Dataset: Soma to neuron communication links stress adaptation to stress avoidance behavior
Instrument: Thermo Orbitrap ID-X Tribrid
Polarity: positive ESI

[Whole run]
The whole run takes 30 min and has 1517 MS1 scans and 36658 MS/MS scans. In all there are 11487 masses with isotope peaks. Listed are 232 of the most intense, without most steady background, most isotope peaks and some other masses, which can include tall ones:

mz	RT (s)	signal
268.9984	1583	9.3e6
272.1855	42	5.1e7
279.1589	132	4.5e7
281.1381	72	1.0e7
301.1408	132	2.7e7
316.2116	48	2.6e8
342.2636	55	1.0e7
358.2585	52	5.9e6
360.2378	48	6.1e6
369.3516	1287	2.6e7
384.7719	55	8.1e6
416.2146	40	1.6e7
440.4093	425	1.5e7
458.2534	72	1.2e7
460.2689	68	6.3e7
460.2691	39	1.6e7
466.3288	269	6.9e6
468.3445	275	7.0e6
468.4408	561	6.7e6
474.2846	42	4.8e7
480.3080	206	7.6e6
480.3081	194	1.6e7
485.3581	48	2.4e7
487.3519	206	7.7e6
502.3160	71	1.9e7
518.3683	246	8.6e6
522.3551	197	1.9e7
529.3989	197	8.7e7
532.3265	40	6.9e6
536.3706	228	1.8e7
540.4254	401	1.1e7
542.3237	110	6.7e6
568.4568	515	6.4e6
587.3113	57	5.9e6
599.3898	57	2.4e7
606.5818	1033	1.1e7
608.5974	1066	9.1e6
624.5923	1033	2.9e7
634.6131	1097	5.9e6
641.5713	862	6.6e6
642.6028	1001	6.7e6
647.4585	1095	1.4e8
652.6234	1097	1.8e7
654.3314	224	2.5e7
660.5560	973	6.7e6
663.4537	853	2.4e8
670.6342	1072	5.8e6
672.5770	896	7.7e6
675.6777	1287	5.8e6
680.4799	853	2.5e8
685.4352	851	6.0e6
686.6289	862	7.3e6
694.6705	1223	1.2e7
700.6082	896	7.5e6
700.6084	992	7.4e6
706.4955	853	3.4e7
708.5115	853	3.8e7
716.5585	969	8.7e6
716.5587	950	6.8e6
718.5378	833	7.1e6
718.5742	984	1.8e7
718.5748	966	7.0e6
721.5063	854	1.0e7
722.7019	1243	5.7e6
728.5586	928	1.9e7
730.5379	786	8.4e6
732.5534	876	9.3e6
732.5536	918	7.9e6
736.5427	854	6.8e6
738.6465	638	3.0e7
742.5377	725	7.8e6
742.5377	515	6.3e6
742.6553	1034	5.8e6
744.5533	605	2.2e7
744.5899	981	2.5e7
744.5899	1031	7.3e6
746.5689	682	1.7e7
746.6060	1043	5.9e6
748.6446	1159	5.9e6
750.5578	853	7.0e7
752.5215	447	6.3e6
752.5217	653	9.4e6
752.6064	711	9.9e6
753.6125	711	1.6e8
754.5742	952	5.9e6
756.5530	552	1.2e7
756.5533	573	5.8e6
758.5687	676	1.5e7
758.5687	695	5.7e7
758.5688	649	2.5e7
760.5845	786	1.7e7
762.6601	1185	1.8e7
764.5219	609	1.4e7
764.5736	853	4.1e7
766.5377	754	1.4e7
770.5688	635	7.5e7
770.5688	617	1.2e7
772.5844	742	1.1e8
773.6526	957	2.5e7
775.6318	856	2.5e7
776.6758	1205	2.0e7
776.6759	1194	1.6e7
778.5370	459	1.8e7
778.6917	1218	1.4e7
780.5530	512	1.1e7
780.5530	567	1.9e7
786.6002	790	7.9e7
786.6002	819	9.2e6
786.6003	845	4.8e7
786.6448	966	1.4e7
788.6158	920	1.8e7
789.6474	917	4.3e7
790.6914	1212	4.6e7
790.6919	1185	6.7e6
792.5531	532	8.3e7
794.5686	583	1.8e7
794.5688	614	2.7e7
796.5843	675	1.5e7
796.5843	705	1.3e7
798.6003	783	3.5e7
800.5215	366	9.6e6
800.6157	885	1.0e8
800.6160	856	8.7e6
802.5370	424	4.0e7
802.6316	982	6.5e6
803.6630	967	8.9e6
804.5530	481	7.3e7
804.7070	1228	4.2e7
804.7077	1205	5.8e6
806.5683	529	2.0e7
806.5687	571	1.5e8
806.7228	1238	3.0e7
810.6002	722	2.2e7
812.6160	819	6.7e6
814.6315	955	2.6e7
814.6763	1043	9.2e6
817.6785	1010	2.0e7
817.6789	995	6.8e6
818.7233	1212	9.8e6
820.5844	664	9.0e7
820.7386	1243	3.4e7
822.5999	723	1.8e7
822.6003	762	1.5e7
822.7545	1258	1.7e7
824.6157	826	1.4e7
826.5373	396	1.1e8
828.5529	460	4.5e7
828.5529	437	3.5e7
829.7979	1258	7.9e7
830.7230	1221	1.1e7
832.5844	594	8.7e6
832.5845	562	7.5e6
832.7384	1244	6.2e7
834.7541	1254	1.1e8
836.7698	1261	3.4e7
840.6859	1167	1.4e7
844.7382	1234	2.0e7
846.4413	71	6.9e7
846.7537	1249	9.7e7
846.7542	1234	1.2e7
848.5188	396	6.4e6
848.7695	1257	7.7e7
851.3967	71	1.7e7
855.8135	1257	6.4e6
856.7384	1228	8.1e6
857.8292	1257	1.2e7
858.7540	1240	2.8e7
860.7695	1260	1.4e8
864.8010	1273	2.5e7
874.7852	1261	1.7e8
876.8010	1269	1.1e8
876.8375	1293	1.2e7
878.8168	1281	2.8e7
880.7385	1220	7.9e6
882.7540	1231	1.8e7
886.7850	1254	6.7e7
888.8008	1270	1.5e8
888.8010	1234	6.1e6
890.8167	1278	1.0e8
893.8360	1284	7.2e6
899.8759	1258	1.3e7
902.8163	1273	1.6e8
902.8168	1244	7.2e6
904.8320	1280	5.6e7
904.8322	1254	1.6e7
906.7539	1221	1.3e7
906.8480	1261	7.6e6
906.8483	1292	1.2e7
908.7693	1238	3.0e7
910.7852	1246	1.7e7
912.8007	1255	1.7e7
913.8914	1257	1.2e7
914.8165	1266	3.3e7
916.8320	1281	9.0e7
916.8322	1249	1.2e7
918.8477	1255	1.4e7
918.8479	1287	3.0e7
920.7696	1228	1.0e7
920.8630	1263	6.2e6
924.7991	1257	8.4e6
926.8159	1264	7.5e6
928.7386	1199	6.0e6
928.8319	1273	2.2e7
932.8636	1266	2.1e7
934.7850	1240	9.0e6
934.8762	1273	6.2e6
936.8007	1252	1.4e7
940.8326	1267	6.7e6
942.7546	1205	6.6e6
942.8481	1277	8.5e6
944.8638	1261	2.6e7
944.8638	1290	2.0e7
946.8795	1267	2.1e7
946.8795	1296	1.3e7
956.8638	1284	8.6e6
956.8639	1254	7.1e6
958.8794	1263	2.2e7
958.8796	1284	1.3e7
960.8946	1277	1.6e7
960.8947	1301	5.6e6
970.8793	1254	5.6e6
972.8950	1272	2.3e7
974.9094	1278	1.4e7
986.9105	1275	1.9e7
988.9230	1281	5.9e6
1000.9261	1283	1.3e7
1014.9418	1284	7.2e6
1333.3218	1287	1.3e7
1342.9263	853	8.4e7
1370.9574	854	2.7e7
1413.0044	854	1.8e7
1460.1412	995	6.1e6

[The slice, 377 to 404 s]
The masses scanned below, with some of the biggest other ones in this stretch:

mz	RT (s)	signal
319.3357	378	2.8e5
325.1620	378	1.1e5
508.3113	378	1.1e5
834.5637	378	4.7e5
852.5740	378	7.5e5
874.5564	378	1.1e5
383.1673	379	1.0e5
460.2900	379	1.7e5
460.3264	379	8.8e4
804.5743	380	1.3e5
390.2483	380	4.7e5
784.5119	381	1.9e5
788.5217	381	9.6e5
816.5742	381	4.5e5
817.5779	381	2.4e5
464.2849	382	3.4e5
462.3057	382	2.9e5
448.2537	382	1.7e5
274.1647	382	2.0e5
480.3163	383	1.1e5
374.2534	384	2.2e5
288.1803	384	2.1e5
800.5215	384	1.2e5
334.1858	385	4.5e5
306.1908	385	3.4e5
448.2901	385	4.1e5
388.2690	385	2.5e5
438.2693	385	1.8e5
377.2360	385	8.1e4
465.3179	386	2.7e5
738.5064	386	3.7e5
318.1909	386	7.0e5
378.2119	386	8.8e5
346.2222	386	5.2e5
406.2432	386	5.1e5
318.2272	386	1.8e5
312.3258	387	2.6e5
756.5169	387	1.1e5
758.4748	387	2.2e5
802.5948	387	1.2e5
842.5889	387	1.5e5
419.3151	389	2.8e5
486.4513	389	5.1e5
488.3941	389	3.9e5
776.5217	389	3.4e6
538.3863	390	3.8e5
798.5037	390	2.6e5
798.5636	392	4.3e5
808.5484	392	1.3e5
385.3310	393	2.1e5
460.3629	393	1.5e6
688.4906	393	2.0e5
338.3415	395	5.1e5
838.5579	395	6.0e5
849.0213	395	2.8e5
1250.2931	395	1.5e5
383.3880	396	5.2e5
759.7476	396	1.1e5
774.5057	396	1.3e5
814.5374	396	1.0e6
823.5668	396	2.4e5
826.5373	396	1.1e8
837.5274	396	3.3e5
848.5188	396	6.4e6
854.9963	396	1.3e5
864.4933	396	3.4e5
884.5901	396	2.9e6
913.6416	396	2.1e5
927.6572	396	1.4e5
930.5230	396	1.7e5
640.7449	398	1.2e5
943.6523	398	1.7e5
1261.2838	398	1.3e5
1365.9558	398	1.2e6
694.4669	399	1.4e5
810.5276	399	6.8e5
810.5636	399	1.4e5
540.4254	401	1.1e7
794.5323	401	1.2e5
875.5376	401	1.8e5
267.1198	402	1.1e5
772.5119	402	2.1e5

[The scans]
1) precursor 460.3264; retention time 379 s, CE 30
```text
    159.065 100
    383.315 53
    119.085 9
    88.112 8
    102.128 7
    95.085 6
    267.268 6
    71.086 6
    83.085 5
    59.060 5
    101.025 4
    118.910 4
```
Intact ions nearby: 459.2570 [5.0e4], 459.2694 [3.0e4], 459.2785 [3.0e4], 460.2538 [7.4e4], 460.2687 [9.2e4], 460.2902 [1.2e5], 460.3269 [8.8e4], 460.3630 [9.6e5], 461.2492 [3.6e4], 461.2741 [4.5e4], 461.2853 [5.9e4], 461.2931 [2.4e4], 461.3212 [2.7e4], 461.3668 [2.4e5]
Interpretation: Candidate ion formulas, none certain: C24H46NO7+, score 0.84. Under C24H46NO7+: peaks explained: 383.315 C23H43O4+, 267.268 C18H35O+, 159.065 C7H11O4+, 119.085 C9H11+, 102.128 C6H16N+, 95.085 C7H11+, 88.112 C5H14N+, 83.085 C6H11+, 71.086 C5H11+. The spectrum may be mixed.

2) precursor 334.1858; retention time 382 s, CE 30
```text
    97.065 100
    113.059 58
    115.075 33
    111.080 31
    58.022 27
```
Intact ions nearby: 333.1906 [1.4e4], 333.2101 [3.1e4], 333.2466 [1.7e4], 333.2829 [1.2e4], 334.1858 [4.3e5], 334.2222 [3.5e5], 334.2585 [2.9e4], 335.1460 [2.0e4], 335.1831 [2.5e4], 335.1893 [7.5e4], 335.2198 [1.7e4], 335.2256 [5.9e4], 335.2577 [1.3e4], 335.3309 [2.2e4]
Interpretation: Ion formula C15H28NO7+; adduct and structure open. A better scan would help confirm this. Confidence 0.94.
Peak formulas, by exact mass:
- m/z 97.065 C6H9O+
- m/z 111.080 C7H11O+
- m/z 113.059 C6H9O2+
- m/z 115.075 C6H11O2+

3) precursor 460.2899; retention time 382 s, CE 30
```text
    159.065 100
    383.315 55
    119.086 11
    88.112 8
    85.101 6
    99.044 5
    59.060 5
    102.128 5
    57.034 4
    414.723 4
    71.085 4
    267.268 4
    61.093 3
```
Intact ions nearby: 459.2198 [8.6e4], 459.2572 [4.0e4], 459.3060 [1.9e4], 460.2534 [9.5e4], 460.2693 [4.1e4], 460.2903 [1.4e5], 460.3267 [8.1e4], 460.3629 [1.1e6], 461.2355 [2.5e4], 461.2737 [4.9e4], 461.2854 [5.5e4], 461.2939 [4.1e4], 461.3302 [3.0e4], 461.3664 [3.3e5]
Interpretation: Low-mass fragments fit 159.065 C7H11O4+, 119.086 C9H11+, 99.044 C5H7O2+, 88.112 C5H14N+, 85.101 C6H13+, 59.060 C2H7N2+. The spectrum may be mixed.

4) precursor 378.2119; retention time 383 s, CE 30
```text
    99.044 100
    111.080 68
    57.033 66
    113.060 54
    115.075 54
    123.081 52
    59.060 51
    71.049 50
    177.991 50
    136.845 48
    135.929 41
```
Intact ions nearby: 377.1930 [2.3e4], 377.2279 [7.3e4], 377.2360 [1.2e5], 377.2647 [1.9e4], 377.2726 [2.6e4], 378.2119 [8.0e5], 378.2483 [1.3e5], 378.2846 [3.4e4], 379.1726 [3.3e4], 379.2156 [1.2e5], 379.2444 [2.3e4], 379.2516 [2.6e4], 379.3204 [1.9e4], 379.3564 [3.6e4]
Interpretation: Likely formula C17H28O8 ([M+NH4]+, ion C17H32NO8+). A better scan would help confirm this. Confidence 0.86.
Chance of each structure for C17H28O8 [M+NH4]+:
- C(OCC(COCC1CO1)(COCC1CO1)COCC1CO1)C1CO1 34%
- CCC(=O)OCC(COC(=O)CC)(COC(=O)CC)COC(=O)CC 5%
- not listed 61%
Peak formulas, by exact mass:
- m/z 57.033 C3H5O+
- m/z 71.049 C4H7O+
- m/z 99.044 C5H7O2+
- m/z 111.080 C7H11O+
- m/z 113.060 C6H9O2+
- m/z 115.075 C6H11O2+
- m/z 123.081 C8H11O+

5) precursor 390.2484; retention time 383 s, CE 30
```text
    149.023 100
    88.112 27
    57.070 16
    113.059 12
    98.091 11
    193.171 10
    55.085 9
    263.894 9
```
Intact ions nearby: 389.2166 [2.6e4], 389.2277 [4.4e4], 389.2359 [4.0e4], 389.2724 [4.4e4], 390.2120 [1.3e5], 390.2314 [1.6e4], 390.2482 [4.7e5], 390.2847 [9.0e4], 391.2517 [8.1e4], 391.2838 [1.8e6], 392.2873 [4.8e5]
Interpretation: Low-mass fragments fit 88.112 C5H14N+, 57.070 C4H9+.

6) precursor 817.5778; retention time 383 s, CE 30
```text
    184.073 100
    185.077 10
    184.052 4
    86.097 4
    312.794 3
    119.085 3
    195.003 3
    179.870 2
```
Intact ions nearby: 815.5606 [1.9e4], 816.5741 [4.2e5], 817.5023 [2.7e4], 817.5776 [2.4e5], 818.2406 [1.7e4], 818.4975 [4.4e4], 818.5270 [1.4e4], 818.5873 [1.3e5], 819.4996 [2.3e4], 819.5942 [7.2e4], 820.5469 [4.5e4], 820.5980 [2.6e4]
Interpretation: Probably PC 36:3;O2, C44H82NO10P, as [M+H]+. The selected precursor is its M+1 isotope peak. Confidence 0.70.

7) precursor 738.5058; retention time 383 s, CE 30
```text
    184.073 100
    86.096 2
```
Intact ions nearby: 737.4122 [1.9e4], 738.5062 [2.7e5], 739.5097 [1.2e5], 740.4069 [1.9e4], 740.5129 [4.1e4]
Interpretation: Ion formula C41H73NO8P+; adduct and structure open. Confidence 0.99. Likely class: Glycerophospholipids.
Peak formulas, by exact mass:
- m/z 184.073 C5H15NO4P+

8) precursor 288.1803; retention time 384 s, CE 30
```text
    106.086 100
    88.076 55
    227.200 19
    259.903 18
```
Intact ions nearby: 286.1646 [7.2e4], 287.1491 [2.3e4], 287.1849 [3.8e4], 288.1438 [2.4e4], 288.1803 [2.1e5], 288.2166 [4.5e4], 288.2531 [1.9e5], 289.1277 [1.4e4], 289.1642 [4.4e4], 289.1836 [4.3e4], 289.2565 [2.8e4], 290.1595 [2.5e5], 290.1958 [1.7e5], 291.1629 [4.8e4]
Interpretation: Ion formula C14H26NO5+; adduct and structure open. A better scan would help confirm this. Confidence 0.96. The spectrum may be mixed.
Peak formulas, by exact mass:
- m/z 88.076 C4H10NO+
- m/z 106.086 C4H12NO2+

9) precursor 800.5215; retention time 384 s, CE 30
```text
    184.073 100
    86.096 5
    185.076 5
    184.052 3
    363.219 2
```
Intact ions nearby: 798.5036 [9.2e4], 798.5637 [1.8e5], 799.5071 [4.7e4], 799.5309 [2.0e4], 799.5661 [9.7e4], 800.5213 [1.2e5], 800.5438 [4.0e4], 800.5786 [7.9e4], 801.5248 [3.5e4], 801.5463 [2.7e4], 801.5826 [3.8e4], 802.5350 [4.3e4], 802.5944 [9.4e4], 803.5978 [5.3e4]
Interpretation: Tentative composition C46H75NO8P+. Confidence 0.88. The spectrum may be mixed.
Peak formulas, by exact mass:
- m/z 86.096 C5H12N+
- m/z 184.073 C5H15NO4P+

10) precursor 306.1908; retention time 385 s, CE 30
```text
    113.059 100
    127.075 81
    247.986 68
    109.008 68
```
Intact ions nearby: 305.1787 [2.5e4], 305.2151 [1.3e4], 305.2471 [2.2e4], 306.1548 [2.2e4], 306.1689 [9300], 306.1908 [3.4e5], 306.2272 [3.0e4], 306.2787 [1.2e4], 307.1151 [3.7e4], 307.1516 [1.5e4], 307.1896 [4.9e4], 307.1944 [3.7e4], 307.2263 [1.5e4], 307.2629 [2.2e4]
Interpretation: Ion formula C14H28NO6+; adduct and structure open. A better scan would help confirm this. Confidence 0.91.
Peak formulas, by exact mass:
- m/z 113.059 C6H9O2+
- m/z 127.075 C7H11O2+

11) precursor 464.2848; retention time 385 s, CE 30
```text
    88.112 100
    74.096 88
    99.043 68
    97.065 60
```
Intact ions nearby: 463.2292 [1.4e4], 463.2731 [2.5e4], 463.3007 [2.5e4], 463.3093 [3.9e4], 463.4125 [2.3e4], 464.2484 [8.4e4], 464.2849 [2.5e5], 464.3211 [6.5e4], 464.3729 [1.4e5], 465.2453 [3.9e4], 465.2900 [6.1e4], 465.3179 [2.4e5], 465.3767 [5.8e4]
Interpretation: Tentative composition C22H42NO9+. This ion alone may not settle the call. Confidence 0.69. The spectrum may be mixed.
Peak formulas, by exact mass:
- m/z 74.096 C4H12N+
- m/z 88.112 C5H14N+
- m/z 97.065 C6H9O+
- m/z 99.043 C5H7O2+

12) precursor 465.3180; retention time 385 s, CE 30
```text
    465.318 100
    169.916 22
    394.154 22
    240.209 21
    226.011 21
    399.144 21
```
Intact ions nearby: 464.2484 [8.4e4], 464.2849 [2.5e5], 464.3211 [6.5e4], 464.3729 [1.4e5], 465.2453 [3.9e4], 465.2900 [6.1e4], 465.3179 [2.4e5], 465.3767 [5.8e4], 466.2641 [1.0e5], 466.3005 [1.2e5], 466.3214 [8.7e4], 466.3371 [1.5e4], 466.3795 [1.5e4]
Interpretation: Tentative composition C25H46NaO6+. A better scan would help confirm this.

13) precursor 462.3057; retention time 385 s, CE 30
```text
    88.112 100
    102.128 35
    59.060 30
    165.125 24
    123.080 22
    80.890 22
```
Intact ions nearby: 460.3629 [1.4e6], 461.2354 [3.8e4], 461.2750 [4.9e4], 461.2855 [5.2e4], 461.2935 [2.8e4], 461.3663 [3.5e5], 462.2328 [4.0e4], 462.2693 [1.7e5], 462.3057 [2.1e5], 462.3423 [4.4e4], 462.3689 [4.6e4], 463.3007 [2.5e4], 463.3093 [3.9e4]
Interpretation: Low-mass fragments fit 123.080 C8H11O+, 102.128 C6H16N+, 88.112 C5H14N+, 59.060 C2H7N2+. The spectrum may be mixed.

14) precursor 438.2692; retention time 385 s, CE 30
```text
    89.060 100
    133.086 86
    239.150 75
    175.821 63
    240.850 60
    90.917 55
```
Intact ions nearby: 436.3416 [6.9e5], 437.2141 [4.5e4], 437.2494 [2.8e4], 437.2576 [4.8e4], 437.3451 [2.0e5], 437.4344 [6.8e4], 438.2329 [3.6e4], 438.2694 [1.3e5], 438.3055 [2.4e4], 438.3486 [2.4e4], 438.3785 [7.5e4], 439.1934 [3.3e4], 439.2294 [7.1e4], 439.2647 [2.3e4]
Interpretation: Tentative composition C20H40NO9+. This ion alone may not settle the call. The spectrum may be mixed.

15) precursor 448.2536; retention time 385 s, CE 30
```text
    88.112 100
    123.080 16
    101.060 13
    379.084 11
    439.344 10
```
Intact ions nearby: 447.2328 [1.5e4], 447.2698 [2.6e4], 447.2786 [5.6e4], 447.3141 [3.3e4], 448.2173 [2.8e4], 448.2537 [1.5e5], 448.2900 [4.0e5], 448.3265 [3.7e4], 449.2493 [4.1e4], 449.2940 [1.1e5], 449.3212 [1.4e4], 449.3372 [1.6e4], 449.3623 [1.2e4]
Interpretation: Low-mass fragments fit 123.080 C8H11O+, 101.060 C5H9O2+, 88.112 C5H14N+. The spectrum may be mixed.

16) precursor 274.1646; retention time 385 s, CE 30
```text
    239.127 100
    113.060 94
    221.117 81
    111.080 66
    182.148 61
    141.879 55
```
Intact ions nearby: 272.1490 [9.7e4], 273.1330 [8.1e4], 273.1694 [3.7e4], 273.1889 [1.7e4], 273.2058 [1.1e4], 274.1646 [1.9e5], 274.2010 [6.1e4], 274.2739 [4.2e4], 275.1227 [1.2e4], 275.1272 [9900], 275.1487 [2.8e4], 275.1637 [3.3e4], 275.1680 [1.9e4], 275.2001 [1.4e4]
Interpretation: Ion formula C13H24NO5+; adduct and structure open. A better scan would help confirm this. Confidence 0.93.
Peak formulas, by exact mass:
- m/z 111.080 C7H11O+
- m/z 113.060 C6H9O2+
- m/z 221.117 C13H17O3+ (loss of 2 H2O + NH3)
- m/z 239.127 C13H19O4+ (loss of H2O + NH3)

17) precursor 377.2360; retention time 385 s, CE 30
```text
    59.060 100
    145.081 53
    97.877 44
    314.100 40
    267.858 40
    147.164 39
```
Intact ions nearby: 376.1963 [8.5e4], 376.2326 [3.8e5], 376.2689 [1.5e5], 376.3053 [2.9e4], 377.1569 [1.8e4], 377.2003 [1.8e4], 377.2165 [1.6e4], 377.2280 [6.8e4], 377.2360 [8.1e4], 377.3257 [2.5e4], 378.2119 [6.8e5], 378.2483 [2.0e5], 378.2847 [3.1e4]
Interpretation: Tentative composition C18H34NO7+. The selected precursor is its M+1 isotope peak. The spectrum may be mixed.

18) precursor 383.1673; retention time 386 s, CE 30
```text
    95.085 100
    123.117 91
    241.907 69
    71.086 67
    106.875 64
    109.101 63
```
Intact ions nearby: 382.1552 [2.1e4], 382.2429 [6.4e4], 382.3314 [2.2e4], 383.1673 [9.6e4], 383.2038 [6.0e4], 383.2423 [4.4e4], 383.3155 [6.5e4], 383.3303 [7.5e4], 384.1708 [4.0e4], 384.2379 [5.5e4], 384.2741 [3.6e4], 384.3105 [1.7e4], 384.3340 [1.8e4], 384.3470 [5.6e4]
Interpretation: Ion formula C17H28NaO8+; adduct and structure open. This ion alone may not settle the call. Confidence 0.93.
Peak formulas, by exact mass:
- m/z 71.086 C5H11+
- m/z 95.085 C7H11+
- m/z 109.101 C8H13+
- m/z 123.117 C9H15+

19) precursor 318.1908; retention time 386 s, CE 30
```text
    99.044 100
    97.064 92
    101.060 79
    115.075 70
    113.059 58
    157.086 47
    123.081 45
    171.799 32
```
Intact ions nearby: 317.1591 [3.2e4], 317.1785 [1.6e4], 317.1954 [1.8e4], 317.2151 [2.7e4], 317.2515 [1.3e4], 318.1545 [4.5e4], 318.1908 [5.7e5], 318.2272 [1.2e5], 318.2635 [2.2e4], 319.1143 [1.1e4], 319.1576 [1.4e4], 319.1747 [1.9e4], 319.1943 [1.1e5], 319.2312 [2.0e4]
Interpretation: Tentative composition C15H28NO6+. Confidence 0.87.
Peak formulas, by exact mass:
- m/z 97.064 C6H9O+
- m/z 99.044 C5H7O2+
- m/z 101.060 C5H9O2+
- m/z 113.059 C6H9O2+
- m/z 115.075 C6H11O2+
- m/z 123.081 C8H11O+
- m/z 157.086 C8H13O3+

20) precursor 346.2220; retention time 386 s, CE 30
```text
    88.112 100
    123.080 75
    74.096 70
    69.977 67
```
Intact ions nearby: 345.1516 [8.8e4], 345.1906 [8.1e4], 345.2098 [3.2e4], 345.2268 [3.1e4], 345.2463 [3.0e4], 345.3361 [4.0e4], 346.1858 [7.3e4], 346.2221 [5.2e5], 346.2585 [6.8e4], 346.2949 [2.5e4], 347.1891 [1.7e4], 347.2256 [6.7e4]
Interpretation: Tentative composition C17H32NO6+. A better scan would help confirm this. Confidence 0.90.
Peak formulas, by exact mass:
- m/z 74.096 C4H12N+
- m/z 88.112 C5H14N+
- m/z 123.080 C8H11O+

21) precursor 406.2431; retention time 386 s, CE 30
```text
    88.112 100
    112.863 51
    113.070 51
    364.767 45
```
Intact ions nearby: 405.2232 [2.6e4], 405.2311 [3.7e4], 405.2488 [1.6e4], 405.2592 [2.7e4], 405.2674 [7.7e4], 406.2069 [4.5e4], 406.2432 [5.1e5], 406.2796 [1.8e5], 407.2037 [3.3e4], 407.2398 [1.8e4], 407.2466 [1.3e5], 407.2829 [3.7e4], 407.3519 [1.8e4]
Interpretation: Tentative composition C19H36NO8+. A better scan would help confirm this.

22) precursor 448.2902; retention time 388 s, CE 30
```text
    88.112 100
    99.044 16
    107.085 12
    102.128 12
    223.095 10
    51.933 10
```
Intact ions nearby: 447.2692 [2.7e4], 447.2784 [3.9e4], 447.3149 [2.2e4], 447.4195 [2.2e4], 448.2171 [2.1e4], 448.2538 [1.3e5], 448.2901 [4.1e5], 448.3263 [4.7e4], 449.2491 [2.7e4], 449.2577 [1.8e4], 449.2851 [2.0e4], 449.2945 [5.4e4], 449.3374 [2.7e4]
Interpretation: Candidate ion formulas, none certain: C22H42NO8+, score 0.82. Under C22H42NO8+: peaks explained: 107.085 C8H11+, 99.044 C5H7O2+.

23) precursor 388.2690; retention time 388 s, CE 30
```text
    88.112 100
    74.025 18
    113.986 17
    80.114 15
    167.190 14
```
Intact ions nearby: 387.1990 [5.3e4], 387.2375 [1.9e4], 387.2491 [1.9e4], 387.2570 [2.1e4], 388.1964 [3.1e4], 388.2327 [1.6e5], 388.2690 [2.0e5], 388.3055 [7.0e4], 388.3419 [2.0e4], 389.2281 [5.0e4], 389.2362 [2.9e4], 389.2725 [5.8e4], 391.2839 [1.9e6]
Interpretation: Candidate ion formulas, none certain: C20H38NO6+, score 0.15. Low-mass fragments fit 88.112 C5H14N+. The spectrum may be mixed.

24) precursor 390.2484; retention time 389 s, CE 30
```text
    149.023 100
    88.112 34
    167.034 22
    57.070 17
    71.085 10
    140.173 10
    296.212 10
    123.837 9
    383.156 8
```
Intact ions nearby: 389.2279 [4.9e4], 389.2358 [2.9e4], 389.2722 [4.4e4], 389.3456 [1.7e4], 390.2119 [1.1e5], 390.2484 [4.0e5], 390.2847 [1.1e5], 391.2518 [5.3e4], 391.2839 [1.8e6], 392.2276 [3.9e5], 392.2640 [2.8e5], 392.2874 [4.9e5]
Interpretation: Low-mass fragments fit 88.112 C5H14N+, 71.085 C5H11+, 57.070 C4H9+.

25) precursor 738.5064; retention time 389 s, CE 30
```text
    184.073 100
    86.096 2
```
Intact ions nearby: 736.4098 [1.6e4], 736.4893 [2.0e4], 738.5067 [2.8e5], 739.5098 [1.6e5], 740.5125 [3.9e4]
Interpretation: Tentative composition C41H73NO8P+.
Peak formulas, by exact mass:
- m/z 184.073 C5H15NO4P+

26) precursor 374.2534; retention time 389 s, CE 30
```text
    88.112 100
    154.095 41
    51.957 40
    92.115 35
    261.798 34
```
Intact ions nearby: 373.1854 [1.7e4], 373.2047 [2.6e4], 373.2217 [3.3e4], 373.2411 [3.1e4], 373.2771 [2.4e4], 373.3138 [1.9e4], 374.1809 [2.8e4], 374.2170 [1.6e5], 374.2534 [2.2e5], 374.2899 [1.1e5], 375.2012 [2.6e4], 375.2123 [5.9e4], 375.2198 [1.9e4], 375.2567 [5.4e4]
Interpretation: Tentative composition C19H36NO6+. A better scan would help confirm this. Some main peaks are unassigned, so the spectrum may be mixed. The spectrum may be mixed.

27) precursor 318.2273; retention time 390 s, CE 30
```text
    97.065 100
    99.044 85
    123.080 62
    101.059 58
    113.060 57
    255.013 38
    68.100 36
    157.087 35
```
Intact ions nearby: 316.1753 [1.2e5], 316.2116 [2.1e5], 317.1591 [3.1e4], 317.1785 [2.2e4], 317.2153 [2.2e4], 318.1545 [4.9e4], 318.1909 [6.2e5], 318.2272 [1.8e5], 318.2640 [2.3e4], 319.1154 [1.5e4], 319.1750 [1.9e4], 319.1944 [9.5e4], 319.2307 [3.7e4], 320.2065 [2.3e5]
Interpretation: Tentative composition C16H32NO5+. Confidence 0.52. The spectrum may be mixed.
Peak formulas, by exact mass:
- m/z 97.065 C6H9O+
- m/z 99.044 C5H7O2+
- m/z 101.059 C5H9O2+
- m/z 113.060 C6H9O2+
- m/z 123.080 C8H11O+

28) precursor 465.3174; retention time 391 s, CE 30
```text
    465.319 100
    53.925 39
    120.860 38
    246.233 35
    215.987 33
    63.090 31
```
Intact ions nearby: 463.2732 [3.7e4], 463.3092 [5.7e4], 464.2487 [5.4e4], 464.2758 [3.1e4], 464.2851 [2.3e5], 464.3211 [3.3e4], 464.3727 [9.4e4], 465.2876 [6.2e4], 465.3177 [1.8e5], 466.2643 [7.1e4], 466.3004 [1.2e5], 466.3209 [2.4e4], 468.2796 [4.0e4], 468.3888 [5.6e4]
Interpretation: Tentative composition C25H46NaO6+. A better scan would help confirm this. Some main peaks are unassigned, so the spectrum may be mixed.

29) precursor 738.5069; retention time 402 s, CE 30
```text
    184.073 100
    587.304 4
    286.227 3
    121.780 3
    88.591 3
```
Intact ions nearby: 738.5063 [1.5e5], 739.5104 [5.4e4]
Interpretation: Tentative composition C41H73NO8P+.
Peak formulas, by exact mass:
- m/z 184.073 C5H15NO4P+

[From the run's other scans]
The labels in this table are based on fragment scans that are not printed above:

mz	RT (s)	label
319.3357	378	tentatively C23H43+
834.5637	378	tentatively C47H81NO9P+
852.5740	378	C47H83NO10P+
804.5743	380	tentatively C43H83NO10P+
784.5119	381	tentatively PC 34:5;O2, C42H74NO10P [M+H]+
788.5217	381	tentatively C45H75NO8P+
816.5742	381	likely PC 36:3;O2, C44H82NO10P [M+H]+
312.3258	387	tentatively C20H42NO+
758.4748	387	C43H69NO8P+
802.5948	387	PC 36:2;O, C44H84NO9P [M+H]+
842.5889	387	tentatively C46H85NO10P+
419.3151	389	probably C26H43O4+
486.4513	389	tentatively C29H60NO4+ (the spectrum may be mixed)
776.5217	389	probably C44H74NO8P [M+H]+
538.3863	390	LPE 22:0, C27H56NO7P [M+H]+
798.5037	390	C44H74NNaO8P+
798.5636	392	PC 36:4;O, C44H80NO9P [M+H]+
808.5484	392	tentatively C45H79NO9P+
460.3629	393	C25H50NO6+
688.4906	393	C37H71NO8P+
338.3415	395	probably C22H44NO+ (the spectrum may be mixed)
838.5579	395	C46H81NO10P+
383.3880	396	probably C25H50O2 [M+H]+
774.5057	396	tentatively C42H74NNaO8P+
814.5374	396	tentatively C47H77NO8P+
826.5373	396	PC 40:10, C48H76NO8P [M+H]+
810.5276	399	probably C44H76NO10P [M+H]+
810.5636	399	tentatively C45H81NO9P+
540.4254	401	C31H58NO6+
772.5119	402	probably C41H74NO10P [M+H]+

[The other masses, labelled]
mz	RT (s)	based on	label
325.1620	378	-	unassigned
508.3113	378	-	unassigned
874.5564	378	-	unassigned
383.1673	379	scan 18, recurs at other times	probably C17H28NaO8+ (perhaps background, or a peak's tail)
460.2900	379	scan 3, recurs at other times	unassigned (perhaps background, or a peak's tail)
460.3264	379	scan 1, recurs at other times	unassigned (perhaps background, or a peak's tail)
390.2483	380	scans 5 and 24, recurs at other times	unassigned (perhaps background, or a peak's tail)
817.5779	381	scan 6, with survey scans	probably an isotope peak of 816.5742
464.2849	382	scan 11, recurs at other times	tentatively C22H42NO9+ (the spectrum may be mixed) (perhaps background, or a peak's tail)
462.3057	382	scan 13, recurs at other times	unassigned (perhaps background, or a peak's tail)
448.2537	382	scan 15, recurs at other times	unassigned (perhaps background, or a peak's tail)
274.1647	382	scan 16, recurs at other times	probably C13H24NO5+ (perhaps background, or a peak's tail)
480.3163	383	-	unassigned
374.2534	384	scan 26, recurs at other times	tentatively C19H36NO6+ (the spectrum may be mixed) (perhaps background, or a peak's tail)
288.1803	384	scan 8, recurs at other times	probably C14H26NO5+ (the spectrum may be mixed) (perhaps background, or a peak's tail)
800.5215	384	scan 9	tentatively C46H75NO8P+ (the spectrum may be mixed)
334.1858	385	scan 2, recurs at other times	probably C15H28NO7+ (perhaps background, or a peak's tail)
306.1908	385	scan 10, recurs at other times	probably C14H28NO6+ (perhaps background, or a peak's tail)
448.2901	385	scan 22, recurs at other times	unassigned (perhaps background, or a peak's tail)
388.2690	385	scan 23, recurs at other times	unassigned (perhaps background, or a peak's tail)
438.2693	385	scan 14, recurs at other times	tentatively C20H40NO9+ (the spectrum may be mixed) (perhaps background, or a peak's tail)
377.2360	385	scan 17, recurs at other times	perhaps an isotope peak of C18H34NO7+ (perhaps background, or a peak's tail)
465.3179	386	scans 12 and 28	tentatively C25H46NaO6+
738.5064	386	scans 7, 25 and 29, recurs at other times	C41H73NO8P+ (perhaps background, or a peak's tail)
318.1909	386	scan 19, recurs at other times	tentatively C15H28NO6+ (perhaps background, or a peak's tail)
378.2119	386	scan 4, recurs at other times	probably C17H28O8 [M+NH4]+ (perhaps background, or a peak's tail)
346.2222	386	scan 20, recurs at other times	tentatively C17H32NO6+ (perhaps background, or a peak's tail)
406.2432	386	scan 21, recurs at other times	tentatively C19H36NO8+ (perhaps background, or a peak's tail)
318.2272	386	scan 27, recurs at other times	tentatively C16H32NO5+ (the spectrum may be mixed) (perhaps background, or a peak's tail)
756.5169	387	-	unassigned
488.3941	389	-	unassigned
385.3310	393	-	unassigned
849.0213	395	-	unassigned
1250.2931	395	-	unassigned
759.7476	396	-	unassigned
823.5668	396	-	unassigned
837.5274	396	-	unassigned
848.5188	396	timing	probably [M+Na]+ of the molecule that gives 826.5373 (PC 40:10)
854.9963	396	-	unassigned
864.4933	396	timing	probably [M+K]+ of the molecule that gives 826.5373 (PC 40:10)
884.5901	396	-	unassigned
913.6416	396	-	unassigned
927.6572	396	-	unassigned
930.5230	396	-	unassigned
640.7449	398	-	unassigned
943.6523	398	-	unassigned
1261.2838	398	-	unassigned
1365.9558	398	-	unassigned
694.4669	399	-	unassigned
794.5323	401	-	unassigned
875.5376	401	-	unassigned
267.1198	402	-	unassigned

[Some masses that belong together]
- At 396 s, 3 masses probably come from one molecule, PC 40:10 (C48H76NO8P): 826.5373 [M+H]+, 848.5188 [M+Na]+ and 864.4933 [M+K]+.